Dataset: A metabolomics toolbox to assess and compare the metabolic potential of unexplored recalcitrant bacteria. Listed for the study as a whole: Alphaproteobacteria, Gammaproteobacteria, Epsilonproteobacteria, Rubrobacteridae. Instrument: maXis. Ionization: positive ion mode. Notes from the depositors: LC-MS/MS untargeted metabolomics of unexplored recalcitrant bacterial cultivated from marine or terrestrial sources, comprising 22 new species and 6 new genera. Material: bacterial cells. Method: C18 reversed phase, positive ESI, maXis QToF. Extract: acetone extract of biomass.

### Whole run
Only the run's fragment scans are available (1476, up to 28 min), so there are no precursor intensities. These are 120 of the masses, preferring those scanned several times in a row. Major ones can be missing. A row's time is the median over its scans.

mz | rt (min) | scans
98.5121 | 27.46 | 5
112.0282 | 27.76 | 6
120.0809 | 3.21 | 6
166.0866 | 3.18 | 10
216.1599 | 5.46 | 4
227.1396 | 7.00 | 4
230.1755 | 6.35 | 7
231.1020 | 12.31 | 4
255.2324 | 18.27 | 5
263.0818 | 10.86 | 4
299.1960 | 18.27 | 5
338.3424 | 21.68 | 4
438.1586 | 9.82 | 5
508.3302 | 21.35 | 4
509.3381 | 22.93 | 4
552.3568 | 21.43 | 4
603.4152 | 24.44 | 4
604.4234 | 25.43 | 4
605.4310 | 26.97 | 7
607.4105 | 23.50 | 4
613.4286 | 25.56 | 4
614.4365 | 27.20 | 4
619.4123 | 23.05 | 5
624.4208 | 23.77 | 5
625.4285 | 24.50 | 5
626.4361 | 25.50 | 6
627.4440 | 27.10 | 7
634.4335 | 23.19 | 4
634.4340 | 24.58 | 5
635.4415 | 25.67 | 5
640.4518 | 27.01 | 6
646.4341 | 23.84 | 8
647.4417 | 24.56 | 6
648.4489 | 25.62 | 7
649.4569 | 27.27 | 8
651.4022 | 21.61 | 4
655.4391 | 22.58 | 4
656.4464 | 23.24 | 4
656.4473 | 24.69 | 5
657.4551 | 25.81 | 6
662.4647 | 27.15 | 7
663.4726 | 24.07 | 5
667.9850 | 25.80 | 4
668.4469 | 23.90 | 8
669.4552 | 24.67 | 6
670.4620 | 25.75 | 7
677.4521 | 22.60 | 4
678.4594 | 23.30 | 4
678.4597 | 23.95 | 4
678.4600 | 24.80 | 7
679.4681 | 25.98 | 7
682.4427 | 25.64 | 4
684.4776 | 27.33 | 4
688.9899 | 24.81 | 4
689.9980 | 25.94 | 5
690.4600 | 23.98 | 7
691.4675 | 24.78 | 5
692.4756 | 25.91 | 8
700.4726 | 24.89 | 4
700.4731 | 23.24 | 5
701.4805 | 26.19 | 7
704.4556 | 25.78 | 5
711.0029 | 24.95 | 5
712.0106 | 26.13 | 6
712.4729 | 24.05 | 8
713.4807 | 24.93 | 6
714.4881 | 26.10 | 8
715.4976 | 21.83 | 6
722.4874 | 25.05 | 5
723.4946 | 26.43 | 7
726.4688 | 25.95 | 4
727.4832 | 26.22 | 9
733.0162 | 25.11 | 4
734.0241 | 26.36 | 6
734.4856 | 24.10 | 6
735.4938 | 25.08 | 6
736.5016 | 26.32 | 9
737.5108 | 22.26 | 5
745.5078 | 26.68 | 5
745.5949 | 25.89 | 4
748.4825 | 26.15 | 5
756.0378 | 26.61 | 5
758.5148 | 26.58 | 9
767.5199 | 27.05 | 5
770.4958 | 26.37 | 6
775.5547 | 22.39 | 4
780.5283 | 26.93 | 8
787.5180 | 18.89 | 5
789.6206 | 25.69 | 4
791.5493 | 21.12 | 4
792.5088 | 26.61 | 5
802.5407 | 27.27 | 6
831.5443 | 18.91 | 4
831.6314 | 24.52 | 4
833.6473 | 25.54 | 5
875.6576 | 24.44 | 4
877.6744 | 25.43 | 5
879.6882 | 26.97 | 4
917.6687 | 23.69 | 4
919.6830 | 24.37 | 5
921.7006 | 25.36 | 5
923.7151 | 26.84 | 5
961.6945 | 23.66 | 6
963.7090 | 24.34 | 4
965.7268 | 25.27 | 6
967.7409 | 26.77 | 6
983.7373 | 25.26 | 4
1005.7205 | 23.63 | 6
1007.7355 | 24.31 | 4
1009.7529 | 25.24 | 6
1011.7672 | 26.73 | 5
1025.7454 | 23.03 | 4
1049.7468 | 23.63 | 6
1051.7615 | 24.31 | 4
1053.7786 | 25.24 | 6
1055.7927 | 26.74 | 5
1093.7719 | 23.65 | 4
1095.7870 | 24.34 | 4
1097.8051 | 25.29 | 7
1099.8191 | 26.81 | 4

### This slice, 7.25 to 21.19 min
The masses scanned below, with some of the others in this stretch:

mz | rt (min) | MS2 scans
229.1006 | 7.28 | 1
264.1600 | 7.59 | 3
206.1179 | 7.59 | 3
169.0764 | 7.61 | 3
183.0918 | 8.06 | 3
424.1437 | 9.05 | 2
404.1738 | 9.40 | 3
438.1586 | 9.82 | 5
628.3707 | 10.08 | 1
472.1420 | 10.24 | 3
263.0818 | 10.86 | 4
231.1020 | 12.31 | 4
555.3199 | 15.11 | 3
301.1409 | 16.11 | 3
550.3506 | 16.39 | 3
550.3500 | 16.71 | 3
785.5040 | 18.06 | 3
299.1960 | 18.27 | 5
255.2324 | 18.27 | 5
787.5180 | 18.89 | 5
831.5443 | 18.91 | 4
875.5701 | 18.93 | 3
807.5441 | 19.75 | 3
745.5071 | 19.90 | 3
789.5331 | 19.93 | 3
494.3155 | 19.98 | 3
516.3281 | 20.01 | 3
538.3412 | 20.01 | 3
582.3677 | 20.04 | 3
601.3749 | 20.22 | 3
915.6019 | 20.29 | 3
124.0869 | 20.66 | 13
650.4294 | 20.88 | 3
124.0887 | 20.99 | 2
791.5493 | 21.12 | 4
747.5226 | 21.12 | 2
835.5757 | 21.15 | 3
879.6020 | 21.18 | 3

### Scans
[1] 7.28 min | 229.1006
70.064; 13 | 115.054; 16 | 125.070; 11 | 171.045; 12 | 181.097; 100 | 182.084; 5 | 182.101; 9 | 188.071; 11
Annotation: [M+H]+ of C10H16N2O2S; a weak lead is cyclo(methionylpropyl), CSCCC1NC(=O)C2CCCN2C1=O or something close to it.
Peaks: 115.054 = C9H7+; 125.070 = C6H9N2O+; 181.097 = C9H13N2O2+ (loss of CH4S)

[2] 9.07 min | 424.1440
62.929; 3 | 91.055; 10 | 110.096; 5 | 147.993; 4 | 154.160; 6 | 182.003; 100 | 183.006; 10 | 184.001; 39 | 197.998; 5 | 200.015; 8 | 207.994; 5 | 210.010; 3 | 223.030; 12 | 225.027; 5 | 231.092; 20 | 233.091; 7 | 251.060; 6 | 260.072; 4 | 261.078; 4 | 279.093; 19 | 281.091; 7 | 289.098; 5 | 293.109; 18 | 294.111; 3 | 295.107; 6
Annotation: Small ions: 154.160 C10H20N+, 91.055 C7H7+. Formula: undetermined. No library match.

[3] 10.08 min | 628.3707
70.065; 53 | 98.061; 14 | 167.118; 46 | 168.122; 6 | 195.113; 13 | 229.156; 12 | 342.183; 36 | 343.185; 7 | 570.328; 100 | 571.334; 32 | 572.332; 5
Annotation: Small ions: 167.118 C9H15N2O+, 98.061 C5H8NO+, 70.065 C4H8N+. Formula: undetermined. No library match.

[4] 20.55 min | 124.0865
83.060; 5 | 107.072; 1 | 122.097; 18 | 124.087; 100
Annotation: The ion is C6H10N3+. A better scan would help confirm this.

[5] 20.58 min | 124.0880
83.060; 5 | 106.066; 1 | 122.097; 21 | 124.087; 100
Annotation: Ion C6H10N3+, likely [M+H]+ of C6H9N3; structure open.

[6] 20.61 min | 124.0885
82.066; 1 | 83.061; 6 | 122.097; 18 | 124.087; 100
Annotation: Tentative composition C6H10N3+.

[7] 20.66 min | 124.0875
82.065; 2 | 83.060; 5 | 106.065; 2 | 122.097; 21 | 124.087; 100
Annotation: Tentative composition C6H10N3+.

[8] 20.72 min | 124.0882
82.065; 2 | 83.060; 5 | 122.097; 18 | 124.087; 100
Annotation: Tentative composition C6H10N3+.

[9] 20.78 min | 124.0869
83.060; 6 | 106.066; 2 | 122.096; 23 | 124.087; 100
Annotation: Tentative composition C6H10N3+.

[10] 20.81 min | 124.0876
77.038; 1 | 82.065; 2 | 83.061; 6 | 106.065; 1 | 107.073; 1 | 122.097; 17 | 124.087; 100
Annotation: Tentative composition C6H10N3+.

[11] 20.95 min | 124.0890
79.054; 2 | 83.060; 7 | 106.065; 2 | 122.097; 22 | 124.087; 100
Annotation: Ion C6H10N3+, likely [M+H]+ of C6H9N3; structure open.

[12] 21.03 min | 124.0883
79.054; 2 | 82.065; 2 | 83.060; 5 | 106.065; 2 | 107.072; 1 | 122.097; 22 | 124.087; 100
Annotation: Small ions: 83.060 C4H7N2+, 82.065 C5H8N+, 79.054 C6H7+. Formula: undetermined. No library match.

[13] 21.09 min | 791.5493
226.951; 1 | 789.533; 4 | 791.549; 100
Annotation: The ion is C40H80NaO13+. This ion alone may not settle the call.

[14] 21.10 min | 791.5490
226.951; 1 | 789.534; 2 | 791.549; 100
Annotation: The ion is C40H80NaO13+. This ion alone may not settle the call.

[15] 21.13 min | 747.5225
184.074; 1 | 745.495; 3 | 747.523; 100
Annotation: Tentative composition C38H76NaO12+. This ion alone may not settle the call.

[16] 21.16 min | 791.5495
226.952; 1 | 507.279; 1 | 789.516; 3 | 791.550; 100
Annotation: Tentative composition C40H80NaO13+. This ion alone may not settle the call.

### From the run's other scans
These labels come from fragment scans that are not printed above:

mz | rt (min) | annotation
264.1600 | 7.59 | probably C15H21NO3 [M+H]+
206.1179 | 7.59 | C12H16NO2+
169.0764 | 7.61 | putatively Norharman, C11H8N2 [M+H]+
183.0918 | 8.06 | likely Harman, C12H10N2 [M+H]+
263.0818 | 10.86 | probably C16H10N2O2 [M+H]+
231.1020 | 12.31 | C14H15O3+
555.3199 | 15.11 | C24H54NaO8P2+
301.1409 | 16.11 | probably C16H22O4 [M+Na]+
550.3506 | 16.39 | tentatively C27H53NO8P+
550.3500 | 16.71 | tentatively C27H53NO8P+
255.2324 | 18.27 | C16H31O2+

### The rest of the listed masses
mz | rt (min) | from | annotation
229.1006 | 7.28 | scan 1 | tentatively cyclo(methionylpropyl) or an isomer, C10H16N2O2S [M+H]+
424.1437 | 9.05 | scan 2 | unlabelled
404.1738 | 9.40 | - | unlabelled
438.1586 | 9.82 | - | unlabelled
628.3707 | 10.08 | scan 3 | unlabelled
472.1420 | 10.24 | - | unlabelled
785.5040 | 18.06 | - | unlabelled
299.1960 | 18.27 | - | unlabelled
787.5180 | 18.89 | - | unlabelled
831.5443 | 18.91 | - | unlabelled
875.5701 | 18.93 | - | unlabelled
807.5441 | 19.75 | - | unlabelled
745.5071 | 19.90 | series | probably a PEG-type polymer or detergent, in a series 44.026 Da apart in neutral mass
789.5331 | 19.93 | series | probably a PEG-type polymer or detergent, in a series 44.026 Da apart in neutral mass
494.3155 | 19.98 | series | probably a PEG-type polymer or detergent, in a series 44.026 Da apart in neutral mass
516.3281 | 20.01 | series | probably a PEG-type polymer or detergent, in a series 44.026 Da apart in neutral mass
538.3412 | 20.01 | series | probably a PEG-type polymer or detergent, in a series 44.026 Da apart in neutral mass
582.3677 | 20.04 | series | probably a PEG-type polymer or detergent, in a series 44.026 Da apart in neutral mass
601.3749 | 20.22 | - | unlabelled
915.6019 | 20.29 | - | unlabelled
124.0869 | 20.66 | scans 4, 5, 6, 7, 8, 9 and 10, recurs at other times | probably C6H9N3 [M+H]+ (perhaps background, or a peak's tail)
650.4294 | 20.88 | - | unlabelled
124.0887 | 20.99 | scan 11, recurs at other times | probably C6H9N3 [M+H]+ (perhaps background, or a peak's tail)
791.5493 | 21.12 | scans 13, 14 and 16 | probably C40H80NaO13+
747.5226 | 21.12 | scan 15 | tentatively C38H76NaO12+
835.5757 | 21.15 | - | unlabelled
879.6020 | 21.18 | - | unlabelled